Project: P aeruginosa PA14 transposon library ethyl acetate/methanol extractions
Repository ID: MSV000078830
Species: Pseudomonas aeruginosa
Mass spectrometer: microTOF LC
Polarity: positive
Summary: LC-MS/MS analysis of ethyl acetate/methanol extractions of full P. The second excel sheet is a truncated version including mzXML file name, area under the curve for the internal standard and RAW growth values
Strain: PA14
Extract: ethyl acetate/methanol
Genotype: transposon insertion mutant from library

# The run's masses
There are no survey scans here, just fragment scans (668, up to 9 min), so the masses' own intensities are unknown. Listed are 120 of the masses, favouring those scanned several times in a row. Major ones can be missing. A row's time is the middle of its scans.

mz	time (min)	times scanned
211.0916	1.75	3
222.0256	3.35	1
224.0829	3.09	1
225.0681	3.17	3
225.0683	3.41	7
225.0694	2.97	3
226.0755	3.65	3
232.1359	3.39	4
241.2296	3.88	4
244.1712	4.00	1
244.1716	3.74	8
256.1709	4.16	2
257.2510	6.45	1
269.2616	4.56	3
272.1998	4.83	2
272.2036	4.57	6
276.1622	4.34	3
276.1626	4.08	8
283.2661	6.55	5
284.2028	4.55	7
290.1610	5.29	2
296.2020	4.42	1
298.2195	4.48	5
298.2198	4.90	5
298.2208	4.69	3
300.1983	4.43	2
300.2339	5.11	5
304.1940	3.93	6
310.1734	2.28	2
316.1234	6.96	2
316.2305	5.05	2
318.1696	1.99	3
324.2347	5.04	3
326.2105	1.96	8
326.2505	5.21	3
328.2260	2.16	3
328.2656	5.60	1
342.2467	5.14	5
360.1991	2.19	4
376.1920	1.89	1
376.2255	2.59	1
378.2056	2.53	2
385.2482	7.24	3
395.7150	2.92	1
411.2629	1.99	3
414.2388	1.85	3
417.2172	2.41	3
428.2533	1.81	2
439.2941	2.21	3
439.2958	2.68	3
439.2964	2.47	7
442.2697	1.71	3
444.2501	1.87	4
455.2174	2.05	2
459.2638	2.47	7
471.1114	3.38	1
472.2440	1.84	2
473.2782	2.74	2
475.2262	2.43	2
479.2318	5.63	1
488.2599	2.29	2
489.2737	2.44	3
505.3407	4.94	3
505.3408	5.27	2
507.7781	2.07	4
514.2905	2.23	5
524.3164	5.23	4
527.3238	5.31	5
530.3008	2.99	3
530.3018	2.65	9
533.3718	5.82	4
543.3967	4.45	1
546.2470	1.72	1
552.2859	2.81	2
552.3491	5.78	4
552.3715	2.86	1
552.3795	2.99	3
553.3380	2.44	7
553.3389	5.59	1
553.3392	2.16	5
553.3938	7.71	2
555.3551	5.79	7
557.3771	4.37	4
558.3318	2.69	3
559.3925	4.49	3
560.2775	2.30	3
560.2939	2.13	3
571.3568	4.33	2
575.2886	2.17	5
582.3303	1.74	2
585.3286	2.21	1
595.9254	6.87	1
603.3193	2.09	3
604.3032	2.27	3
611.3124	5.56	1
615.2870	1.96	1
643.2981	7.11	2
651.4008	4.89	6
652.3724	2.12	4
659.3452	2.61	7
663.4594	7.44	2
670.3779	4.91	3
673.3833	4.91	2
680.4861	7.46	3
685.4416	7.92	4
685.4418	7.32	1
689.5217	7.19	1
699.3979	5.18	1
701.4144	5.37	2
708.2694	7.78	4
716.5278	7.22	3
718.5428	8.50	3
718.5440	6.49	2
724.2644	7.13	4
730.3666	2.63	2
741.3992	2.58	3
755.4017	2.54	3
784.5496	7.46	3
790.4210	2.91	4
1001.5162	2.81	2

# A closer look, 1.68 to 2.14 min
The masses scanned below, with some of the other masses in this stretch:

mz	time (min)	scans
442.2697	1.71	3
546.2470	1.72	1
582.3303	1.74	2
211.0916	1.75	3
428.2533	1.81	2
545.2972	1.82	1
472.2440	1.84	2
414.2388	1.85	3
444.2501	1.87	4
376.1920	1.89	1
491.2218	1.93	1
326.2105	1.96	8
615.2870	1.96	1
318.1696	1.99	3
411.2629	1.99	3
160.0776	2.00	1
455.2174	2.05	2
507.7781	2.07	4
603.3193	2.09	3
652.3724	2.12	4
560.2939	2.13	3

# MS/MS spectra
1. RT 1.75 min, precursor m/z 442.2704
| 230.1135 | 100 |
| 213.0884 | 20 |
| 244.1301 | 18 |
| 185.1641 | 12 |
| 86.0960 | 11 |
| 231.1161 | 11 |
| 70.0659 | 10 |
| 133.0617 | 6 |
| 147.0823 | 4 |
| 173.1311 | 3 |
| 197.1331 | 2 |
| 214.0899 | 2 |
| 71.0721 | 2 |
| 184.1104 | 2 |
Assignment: Ion C20H36N5O6+, likely [M+H]+ of C20H35N5O6; structure open.
Assigned peaks: 70.0659: C4H8N+ | 86.0960: C5H12N+ | 133.0617: C4H9N2O3+ | 147.0823: C10H11O+ | 185.1641: C10H21N2O+ | 230.1135: C9H16N3O4+ | 244.1301: C10H18N3O4+
Possible structures for C20H35N5O6 [M+H]+ (probability): CCC(C)C(N)C(=O)NC(C(=O)N1CCCC1C(=O)NC(CC(N)=O)C(=O)O)C(C)C (in silico) 6% | CC(C)CC(N)C(=O)NC(C(=O)N1CCCC1C(=O)NC(CC(N)=O)C(=O)O)C(C)C (in silico) 4% | none of these 90%

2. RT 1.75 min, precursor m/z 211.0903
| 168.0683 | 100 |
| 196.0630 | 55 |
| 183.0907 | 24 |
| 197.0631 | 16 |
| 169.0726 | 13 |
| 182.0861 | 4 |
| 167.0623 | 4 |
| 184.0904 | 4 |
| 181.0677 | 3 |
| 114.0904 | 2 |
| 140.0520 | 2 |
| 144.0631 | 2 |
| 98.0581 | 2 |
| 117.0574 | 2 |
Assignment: [M+H]+ of C13H10N2O, probably Pyocyanin, C[n+]1c2ccccc2nc2c([O-])cccc21. Class: Diazanaphthalenes.
Assigned peaks: 183.0907: C12H11N2+ (CO lost)
Possible structures for C13H10N2O [M+H]+ (probability): Pyocyanin, C[n+]1c2ccccc2nc2c([O-])cccc21 89% | none of these 11%

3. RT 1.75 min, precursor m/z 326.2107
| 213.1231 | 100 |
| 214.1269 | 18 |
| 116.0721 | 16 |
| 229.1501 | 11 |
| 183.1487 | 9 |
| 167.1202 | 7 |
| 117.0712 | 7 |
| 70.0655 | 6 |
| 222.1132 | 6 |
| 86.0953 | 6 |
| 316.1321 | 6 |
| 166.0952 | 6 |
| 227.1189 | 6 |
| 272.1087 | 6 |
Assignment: Ion formula probably C16H28N3O4+. A better scan would help confirm this.
Assigned peaks: 70.0655: C4H8N+ | 86.0953: C5H12N+ | 116.0721: C5H10NO2+ | 117.0712: C9H9+ | 183.1487: C10H19N2O+ | 213.1231: C10H17N2O3+ | 222.1132: C12H16NO3+ | 227.1189: C14H15N2O+
Possible structures for C16H27N3O4 [M+H]+ (probability): Ile-Pro-Pro, CCC(C)C(N)C(=O)N1CCCC1C(=O)N1CCCC1C(=O)O 19% | Leu-Pro-Pro, CC(C)CC(N)C(=O)N1CCCC1C(=O)N1CCCC1C(=O)O 18% | Pro-Ile-Pro, CCC(C)C(NC(=O)C1CCCN1)C(=O)N1CCCC1C(=O)O 3% | none of these 60%

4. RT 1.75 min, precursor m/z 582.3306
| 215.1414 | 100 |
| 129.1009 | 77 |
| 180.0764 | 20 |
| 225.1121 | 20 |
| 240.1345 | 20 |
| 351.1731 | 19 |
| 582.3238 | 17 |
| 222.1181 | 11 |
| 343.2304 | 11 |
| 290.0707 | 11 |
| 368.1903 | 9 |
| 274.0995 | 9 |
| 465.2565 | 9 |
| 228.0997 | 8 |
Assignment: Ion C26H44N7O8+, likely [M+H]+ of C26H43N7O8; structure open. A better scan would help confirm this.
Assigned peaks: 180.0764: C8H10N3O2+ | 222.1181: C6H16N5O4+ | 240.1345: C11H18N3O3+ | 351.1731: C14H27N2O8+ | 582.3238: precursor
Possible structures for C26H43N7O8 [M+H]+ (probability): CC(C)C(NC(=O)C1CCCN1C(=O)C(CCCCN)NC(=O)C(CCC(N)=O)NC(=O)C1CCC(=O)N1)C(=O)O (in silico) 14% | none of these 86%

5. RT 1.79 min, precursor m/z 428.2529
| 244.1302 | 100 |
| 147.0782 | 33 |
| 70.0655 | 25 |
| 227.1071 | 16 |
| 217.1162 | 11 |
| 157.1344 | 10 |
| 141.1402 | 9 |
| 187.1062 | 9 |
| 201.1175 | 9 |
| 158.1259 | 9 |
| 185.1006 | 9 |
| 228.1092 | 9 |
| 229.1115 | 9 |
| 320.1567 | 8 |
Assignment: Ion C19H34N5O6+, likely [M+H]+ of C19H33N5O6; structure open. Class: Polypeptides. A better scan would help confirm this.
Assigned peaks: 70.0655: C4H8N+ | 141.1402: C8H17N2+ | 147.0782: C5H11N2O3+ | 157.1344: C8H17N2O+ | 227.1071: C15H15O2+ | 228.1092: C8H14N5O3+ | 229.1115: C5H17N4O6+ | 244.1302: C10H18N3O4+
Possible structures for C19H33N5O6 [M+H]+ (probability): CCC(C)C(NC(=O)C(C)N)C(=O)N1CCCC1C(=O)NC(CCC(N)=O)C(=O)O (in silico) 11% | CC(C)CC(NC(=O)C(C)N)C(=O)N1CCCC1C(=O)NC(CCC(N)=O)C(=O)O (in silico) 7% | none of these 82%

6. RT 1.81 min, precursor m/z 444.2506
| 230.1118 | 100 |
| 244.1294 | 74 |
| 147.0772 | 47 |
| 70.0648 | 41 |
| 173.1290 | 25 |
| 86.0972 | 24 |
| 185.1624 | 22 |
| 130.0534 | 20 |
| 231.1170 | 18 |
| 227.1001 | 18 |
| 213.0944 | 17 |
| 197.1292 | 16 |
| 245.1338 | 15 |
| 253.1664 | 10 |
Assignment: Ion formula probably C19H34N5O7+. A better scan would help confirm this.
Assigned peaks: 70.0648: C4H8N+ | 86.0972: C5H12N+ | 147.0772: C5H11N2O3+ | 173.1290: C8H17N2O2+ | 197.1292: C10H17N2O2+ | 244.1294: C10H18N3O4+

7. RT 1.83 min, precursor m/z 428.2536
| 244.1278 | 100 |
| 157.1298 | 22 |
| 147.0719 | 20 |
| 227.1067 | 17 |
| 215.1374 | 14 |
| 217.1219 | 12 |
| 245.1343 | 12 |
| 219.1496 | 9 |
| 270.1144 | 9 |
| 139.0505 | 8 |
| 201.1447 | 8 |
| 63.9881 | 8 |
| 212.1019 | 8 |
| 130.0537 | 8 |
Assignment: Ion C19H34N5O6+, likely [M+H]+ of C19H33N5O6; structure open. Class: Polypeptides. A better scan would help confirm this.
Assigned peaks: 139.0505: C6H7N2O2+ | 212.1019: C9H14N3O3+ | 217.1219: C14H17O2+ | 219.1496: C13H19N2O+ | 227.1067: C15H15O2+ | 270.1144: C16H16NO3+
Possible structures for C19H33N5O6 [M+H]+ (probability): CCC(C)C(NC(=O)C(C)N)C(=O)N1CCCC1C(=O)NC(CCC(N)=O)C(=O)O (in silico) 11% | CC(C)CC(NC(=O)C(C)N)C(=O)N1CCCC1C(=O)NC(CCC(N)=O)C(=O)O (in silico) 7% | none of these 82%

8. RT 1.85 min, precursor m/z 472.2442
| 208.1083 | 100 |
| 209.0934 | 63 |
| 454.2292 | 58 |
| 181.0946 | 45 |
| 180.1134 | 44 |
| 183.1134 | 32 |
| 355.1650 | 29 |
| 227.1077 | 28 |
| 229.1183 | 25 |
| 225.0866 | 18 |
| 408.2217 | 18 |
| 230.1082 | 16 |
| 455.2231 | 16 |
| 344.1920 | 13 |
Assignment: Ion formula probably C25H34N3O6+.
Assigned peaks: 180.1134: C9H14N3O+ | 183.1134: C9H15N2O2+ | 208.1083: C10H14N3O2+ | 209.0934: C10H13N2O3+ | 225.0866: C10H13N2O4+ | 227.1077: C15H15O2+ | 229.1183: C10H17N2O4+ | 355.1650: C20H23N2O4+ | 454.2292: C25H32N3O5+ (H2O lost)
Possible structures for C25H30N2O6 [M+NH4]+ (probability): C=C1C(=O)OC2C1CCC(COC(=O)CCC(=O)NCc1ccccn1)=CCCC1(C)OC21 14% | none of these 86%

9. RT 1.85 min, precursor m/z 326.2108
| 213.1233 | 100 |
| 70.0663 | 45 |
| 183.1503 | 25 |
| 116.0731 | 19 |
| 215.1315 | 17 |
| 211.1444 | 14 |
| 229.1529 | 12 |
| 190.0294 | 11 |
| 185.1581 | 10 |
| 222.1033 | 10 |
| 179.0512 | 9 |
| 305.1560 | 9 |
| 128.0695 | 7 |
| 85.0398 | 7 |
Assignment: Ion formula probably C16H28N3O4+.
Assigned peaks: 70.0663: C4H8N+ | 85.0398: C3H5N2O+ | 128.0695: C6H10NO2+ | 179.0512: C13H7O+ | 183.1503: C10H19N2O+ | 211.1444: C11H19N2O2+ | 213.1233: C10H17N2O3+ | 229.1529: C11H21N2O3+ (C5H7NO lost)
Possible structures for C16H27N3O4 [M+H]+ (probability): Ile-Pro-Pro, CCC(C)C(N)C(=O)N1CCCC1C(=O)N1CCCC1C(=O)O 39% | Leu-Pro-Pro, CC(C)CC(N)C(=O)N1CCCC1C(=O)N1CCCC1C(=O)O 12% | none of these 49%

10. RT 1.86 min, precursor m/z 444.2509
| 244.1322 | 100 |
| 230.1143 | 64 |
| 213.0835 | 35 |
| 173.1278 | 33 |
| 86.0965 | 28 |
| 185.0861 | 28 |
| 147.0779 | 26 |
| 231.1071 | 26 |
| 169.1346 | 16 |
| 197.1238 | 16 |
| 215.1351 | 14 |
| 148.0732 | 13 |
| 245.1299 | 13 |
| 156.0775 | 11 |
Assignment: Ion C19H34N5O7+, likely [M+H]+ of C19H33N5O7; structure open. A better scan would help confirm this.
Assigned peaks: 86.0965: C5H12N+ | 147.0779: C5H11N2O3+ | 156.0775: C6H10N3O2+ | 169.1346: C9H17N2O+ | 173.1278: C8H17N2O2+ | 197.1238: C5H17N4O4+ | 213.0835: C4H13N4O6+ | 230.1143: C9H16N3O4+ | 231.1071: C8H15N4O4+ | 244.1322: C15H18NO2+
Possible structures for C19H33N5O7 [M+H]+ (probability): CC(C)C(NC(=O)C(N)C(C)O)C(=O)N1CCCC1C(=O)NC(CCC(N)=O)C(=O)O (in silico) 6% | CCC(C)C(NC(=O)C(N)CO)C(=O)N1CCCC1C(=O)NC(CCC(N)=O)C(=O)O (in silico) 4% | none of these 90%

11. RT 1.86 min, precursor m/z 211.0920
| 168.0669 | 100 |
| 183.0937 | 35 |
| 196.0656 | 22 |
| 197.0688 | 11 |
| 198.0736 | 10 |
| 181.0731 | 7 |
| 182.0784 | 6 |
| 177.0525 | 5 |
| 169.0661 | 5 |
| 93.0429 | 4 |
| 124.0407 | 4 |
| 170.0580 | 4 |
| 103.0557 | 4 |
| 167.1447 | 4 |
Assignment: Ion formula probably C10H15N2OS+. This ion alone may not settle the call. Much of the strong signal is not assigned to this ion.

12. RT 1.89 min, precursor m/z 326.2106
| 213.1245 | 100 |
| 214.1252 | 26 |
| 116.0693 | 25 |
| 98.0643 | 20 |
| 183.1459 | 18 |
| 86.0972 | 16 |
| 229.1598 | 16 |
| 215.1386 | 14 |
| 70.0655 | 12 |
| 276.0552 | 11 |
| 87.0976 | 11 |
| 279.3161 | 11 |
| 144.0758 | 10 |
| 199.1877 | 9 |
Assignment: Ion formula probably C16H28N3O4+.
Assigned peaks: 70.0655: C4H8N+ | 86.0972: C5H12N+ | 116.0693: C5H10NO2+ | 144.0758: C5H10N3O2+ | 213.1245: C10H17N2O3+ | 215.1386: C10H19N2O3+
Possible structures for C16H27N3O4 [M+H]+ (probability): Ile-Pro-Pro, CCC(C)C(N)C(=O)N1CCCC1C(=O)N1CCCC1C(=O)O 39% | Leu-Pro-Pro, CC(C)CC(N)C(=O)N1CCCC1C(=O)N1CCCC1C(=O)O 11% | none of these 50%

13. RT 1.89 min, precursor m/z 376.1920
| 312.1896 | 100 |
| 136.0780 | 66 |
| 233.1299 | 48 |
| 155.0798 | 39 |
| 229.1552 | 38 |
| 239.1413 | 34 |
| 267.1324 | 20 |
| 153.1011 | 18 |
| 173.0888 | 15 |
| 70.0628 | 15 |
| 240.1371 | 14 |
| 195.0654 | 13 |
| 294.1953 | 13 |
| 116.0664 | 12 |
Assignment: Ion formula probably C16H30N3O5S+. The call may need more than this one scan.
Assigned peaks: 136.0780: C5H14NOS+ | 153.1011: C8H13N2O+ | 155.0798: C7H11N2O2+ | 195.0654: C10H11O4+ | 229.1552: C11H21N2O3+ | 267.1324: C13H19N2O4+ | 312.1896: C15H26N3O4+ (CH4OS lost)

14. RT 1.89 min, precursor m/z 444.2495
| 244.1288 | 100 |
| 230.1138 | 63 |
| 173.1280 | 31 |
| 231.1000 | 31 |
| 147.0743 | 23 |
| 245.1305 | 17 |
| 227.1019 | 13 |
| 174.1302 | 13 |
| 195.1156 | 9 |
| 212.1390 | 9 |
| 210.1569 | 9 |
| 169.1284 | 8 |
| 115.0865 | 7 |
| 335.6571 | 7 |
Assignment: Ion C19H34N5O7+, likely [M+H]+ of C19H33N5O7; structure open. A better scan would help confirm this.
Assigned peaks: 115.0865: C5H11N2O+ | 173.1280: C8H17N2O2+ | 195.1156: C15H15+ | 210.1569: C6H20N5O3+ | 212.1390: C10H18N3O2+ | 227.1019: C10H15N2O4+ | 230.1138: C9H16N3O4+ | 244.1288: C10H18N3O4+
Possible structures for C19H33N5O7 [M+H]+ (probability): CC(C)C(NC(=O)C(N)C(C)O)C(=O)N1CCCC1C(=O)NC(CCC(N)=O)C(=O)O (in silico) 6% | CCC(C)C(NC(=O)C(N)CO)C(=O)N1CCCC1C(=O)NC(CCC(N)=O)C(=O)O (in silico) 4% | none of these 90%

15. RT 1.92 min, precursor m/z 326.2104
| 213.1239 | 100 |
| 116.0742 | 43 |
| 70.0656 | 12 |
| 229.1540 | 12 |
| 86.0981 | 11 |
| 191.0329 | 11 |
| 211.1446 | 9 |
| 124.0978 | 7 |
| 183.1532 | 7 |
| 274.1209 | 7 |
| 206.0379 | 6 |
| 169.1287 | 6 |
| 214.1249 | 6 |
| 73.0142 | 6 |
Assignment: [M+H]+ of C16H27N3O4; a weak lead is Ile-Pro-Pro, CCC(C)C(N)C(=O)N1CCCC1C(=O)N1CCCC1C(=O)O or something close to it.
Assigned peaks: 70.0656: C4H8N+ | 86.0981: C5H12N+ | 211.1446: C11H19N2O2+ | 213.1239: C10H17N2O3+ | 229.1540: C11H21N2O3+ (C5H7NO lost)
Possible structures for C16H27N3O4 [M+H]+ (probability): Ile-Pro-Pro, CCC(C)C(N)C(=O)N1CCCC1C(=O)N1CCCC1C(=O)O 34% | Leu-Pro-Pro, CC(C)CC(N)C(=O)N1CCCC1C(=O)N1CCCC1C(=O)O 30% | none of these 36%

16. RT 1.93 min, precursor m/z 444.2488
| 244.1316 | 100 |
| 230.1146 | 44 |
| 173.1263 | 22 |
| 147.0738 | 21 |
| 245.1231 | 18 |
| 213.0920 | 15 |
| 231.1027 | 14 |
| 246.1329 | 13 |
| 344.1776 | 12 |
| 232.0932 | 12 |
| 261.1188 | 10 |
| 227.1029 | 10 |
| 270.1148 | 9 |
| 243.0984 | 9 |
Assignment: Ion C19H34N5O7+, likely [M+H]+ of C19H33N5O7; structure open. A better scan would help confirm this.
Assigned peaks: 213.0920: C14H13O2+ | 227.1029: C10H15N2O4+ | 230.1146: C9H16N3O4+ | 231.1027: C14H15O3+ | 232.0932: C8H14N3O5+ | 243.0984: C10H15N2O5+ | 245.1231: C9H17N4O4+ | 246.1329: C11H20NO5+ | 261.1188: C9H17N4O5+ | 270.1148: C16H16NO3+ | 344.1776: C15H26N3O6+
Possible structures for C19H33N5O7 [M+H]+ (probability): CC(C)C(NC(=O)C(N)C(C)O)C(=O)N1CCCC1C(=O)NC(CCC(N)=O)C(=O)O (in silico) 6% | CCC(C)C(NC(=O)C(N)CO)C(=O)N1CCCC1C(=O)NC(CCC(N)=O)C(=O)O (in silico) 4% | none of these 90%

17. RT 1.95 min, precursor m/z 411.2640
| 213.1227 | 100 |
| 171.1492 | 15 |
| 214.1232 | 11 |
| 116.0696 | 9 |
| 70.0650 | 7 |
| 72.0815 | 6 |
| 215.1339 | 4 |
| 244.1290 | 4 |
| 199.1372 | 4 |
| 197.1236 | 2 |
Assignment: [M+H]+ of C20H34N4O5; probably CC(C)C(N)C(=O)NC(C(=O)N1CCCC1C(=O)N1CCCC1C(=O)O)C(C)C or a near isomer.
Assigned peaks: 70.0650: C4H8N+ | 72.0815: C4H10N+ | 116.0696: C5H10NO2+ | 171.1492: C9H19N2O+ | 213.1227: C10H17N2O3+

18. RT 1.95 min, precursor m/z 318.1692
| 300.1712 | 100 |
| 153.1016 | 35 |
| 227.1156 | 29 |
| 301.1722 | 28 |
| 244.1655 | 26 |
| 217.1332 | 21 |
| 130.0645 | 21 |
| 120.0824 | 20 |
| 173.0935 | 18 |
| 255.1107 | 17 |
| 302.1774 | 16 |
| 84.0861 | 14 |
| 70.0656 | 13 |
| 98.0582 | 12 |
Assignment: Ion formula probably C18H24NO4+. A better scan would help confirm this. Much of the strong signal is not assigned to this ion.

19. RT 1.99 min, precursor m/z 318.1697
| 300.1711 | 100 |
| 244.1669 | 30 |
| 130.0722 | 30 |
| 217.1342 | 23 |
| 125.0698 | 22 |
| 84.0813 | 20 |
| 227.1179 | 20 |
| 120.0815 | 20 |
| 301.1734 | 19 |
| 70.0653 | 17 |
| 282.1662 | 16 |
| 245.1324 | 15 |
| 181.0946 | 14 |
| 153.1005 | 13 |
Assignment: Ion formula probably C18H24NO4+. A better scan would help confirm this. Much of the strong signal is not assigned to this ion.

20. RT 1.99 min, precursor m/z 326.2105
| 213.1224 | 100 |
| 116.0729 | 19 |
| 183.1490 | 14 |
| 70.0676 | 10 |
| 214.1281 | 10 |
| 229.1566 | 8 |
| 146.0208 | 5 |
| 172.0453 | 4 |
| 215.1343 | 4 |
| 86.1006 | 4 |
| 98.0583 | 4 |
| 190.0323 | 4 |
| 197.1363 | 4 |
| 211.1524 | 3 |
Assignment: Ion C16H28N3O4+, likely [M+H]+ of C16H27N3O4; structure open. A better scan would help confirm this.
Assigned peaks: 146.0208: C3H4N3O4+ | 183.1490: C10H19N2O+ | 213.1224: C10H17N2O3+
Possible structures for C16H27N3O4 [M+H]+ (probability): Ile-Pro-Pro, CCC(C)C(N)C(=O)N1CCCC1C(=O)N1CCCC1C(=O)O 27% | Leu-Pro-Pro, CC(C)CC(N)C(=O)N1CCCC1C(=O)N1CCCC1C(=O)O 27% | none of these 46%

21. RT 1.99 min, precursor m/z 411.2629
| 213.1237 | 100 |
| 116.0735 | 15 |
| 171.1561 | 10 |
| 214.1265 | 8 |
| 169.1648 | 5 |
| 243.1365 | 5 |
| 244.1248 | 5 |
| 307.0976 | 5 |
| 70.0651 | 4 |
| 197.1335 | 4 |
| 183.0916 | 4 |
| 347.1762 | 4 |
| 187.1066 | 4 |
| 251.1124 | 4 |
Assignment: [M+H]+ of C20H34N4O5; a weak lead is CC(C)C(N)C(=O)NC(C(=O)N1CCCC1C(=O)N1CCCC1C(=O)O)C(C)C or something close to it.
Assigned peaks: 70.0651: C4H8N+ | 183.0916: C12H11N2+ | 197.1335: C15H17+ | 213.1237: C10H17N2O3+ | 243.1365: C11H19N2O4+

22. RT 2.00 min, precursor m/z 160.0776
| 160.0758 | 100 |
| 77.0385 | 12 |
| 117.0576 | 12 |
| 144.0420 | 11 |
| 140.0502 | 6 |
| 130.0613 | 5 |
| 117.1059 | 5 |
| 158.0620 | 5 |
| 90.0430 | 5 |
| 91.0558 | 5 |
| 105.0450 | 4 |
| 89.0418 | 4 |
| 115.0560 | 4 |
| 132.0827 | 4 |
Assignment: Ion C10H10NO+, likely [M+H]+ of C10H9NO; structure open.

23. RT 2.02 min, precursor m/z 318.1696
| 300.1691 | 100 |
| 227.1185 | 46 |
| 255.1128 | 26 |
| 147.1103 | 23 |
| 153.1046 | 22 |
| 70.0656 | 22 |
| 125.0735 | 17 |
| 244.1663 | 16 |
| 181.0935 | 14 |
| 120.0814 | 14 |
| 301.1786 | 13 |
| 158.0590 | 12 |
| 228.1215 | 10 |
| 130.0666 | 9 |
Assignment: Ion formula probably C18H24NO4+. A better scan would help confirm this. Much of the strong signal is not assigned to this ion.

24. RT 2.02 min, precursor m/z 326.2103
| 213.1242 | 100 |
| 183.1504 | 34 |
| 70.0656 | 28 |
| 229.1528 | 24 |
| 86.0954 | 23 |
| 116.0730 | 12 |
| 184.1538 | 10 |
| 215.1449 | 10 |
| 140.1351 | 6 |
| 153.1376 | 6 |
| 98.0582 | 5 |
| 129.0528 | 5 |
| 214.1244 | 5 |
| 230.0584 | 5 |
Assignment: Ion formula probably C16H28N3O4+.
Assigned peaks: 70.0656: C4H8N+ | 86.0954: C5H12N+ | 98.0582: C5H8NO+ | 153.1376: C9H17N2+ | 183.1504: C10H19N2O+ | 213.1242: C10H17N2O3+ | 214.1244: C14H16NO+ | 215.1449: C15H19O+ | 229.1528: C11H21N2O3+ (C5H7NO lost)
Possible structures for C16H27N3O4 [M+H]+ (probability): Ile-Pro-Pro, CCC(C)C(N)C(=O)N1CCCC1C(=O)N1CCCC1C(=O)O 32% | Leu-Pro-Pro, CC(C)CC(N)C(=O)N1CCCC1C(=O)N1CCCC1C(=O)O 18% | none of these 50%

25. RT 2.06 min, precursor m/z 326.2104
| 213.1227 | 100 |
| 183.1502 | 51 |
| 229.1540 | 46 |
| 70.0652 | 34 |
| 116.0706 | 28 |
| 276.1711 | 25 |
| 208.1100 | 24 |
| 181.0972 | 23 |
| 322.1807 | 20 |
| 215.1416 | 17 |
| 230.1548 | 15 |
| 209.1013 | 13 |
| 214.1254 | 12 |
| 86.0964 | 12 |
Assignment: Ion formula probably C16H28N3O4+.
Assigned peaks: 70.0652: C4H8N+ | 86.0964: C5H12N+ | 116.0706: C5H10NO2+ | 181.0972: C9H13N2O2+ | 183.1502: C10H19N2O+ | 213.1227: C10H17N2O3+ | 229.1540: C11H21N2O3+ (C5H7NO lost) | 276.1711: C15H22N3O2+
Possible structures for C16H27N3O4 [M+H]+ (probability): Ile-Pro-Pro, CCC(C)C(N)C(=O)N1CCCC1C(=O)N1CCCC1C(=O)O 39% | Leu-Pro-Pro, CC(C)CC(N)C(=O)N1CCCC1C(=O)N1CCCC1C(=O)O 10% | none of these 51%

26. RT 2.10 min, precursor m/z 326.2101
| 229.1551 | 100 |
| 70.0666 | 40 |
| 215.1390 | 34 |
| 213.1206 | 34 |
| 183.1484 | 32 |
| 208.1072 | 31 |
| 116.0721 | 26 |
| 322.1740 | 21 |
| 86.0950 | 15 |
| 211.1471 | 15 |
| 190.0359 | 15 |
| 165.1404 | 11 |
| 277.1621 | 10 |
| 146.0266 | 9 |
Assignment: Ion formula probably C16H28N3O4+.
Assigned peaks: 70.0666: C4H8N+ | 86.0950: C5H12N+ | 116.0721: C5H10NO2+ | 165.1404: C10H17N2+ | 183.1484: C10H19N2O+ | 208.1072: C10H14N3O2+ | 215.1390: C10H19N2O3+ | 229.1551: C11H21N2O3+ (C5H7NO lost)
Possible structures for C16H27N3O4 [M+H]+ (probability): Ile-Pro-Pro, CCC(C)C(N)C(=O)N1CCCC1C(=O)N1CCCC1C(=O)O 22% | Pro-Ile-Pro, CCC(C)C(NC(=O)C1CCCN1)C(=O)N1CCCC1C(=O)O 7% | Leu-Pro-Pro, CC(C)CC(N)C(=O)N1CCCC1C(=O)N1CCCC1C(=O)O 7% | Pro-Leu-Pro, CC(C)CC(NC(=O)C1CCCN1)C(=O)N1CCCC1C(=O)O 6% | Pro-Pro-Ile, CCC(C)C(NC(=O)C1CCCN1C(=O)C1CCCN1)C(=O)O 4% | none of these 54%

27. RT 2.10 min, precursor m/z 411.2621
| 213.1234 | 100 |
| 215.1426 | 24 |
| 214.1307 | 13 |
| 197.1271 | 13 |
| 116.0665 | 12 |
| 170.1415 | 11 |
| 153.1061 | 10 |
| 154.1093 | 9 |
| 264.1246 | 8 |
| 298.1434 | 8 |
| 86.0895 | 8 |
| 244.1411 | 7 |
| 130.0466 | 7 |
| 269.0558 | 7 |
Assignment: [M+H]+ of C20H34N4O5; a weak lead is CC(C)C(N)C(=O)NC(C(=O)N1CCCC1C(=O)N1CCCC1C(=O)O)C(C)C or something close to it. A better scan would help confirm this.
Assigned peaks: 197.1271: C10H17N2O2+ | 213.1234: C10H17N2O3+ | 215.1426: C15H19O+ | 264.1246: C14H18NO4+

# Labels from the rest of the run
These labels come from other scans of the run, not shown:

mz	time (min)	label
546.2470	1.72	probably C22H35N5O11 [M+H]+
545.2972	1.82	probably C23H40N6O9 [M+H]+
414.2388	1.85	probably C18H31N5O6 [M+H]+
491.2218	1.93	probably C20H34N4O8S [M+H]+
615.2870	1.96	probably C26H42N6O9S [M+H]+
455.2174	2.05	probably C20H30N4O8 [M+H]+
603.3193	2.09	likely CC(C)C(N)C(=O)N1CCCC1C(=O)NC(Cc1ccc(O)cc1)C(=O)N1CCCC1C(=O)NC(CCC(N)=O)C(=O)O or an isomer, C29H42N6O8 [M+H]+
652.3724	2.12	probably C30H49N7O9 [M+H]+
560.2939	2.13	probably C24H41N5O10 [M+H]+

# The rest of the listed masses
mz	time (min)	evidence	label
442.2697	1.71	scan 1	probably C20H35N5O6 [M+H]+
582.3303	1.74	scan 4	probably C26H43N7O8 [M+H]+
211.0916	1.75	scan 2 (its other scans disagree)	likely Pyocyanin, C13H10N2O [M+H]+
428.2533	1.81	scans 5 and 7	probably C19H33N5O6 [M+H]+
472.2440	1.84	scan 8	tentatively C25H34N3O6+
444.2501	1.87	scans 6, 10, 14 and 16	probably C19H33N5O7 [M+H]+
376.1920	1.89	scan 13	tentatively C16H30N3O5S+
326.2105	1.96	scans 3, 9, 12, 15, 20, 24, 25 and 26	tentatively Ile-Pro-Pro or an isomer, C16H27N3O4 [M+H]+
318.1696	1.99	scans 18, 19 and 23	tentatively C18H24NO4+ (the spectrum may be mixed)
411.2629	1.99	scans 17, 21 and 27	likely CC(C)C(N)C(=O)NC(C(=O)N1CCCC1C(=O)N1CCCC1C(=O)O)C(C)C or an isomer, C20H34N4O5 [M+H]+
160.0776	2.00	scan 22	probably C10H9NO [M+H]+
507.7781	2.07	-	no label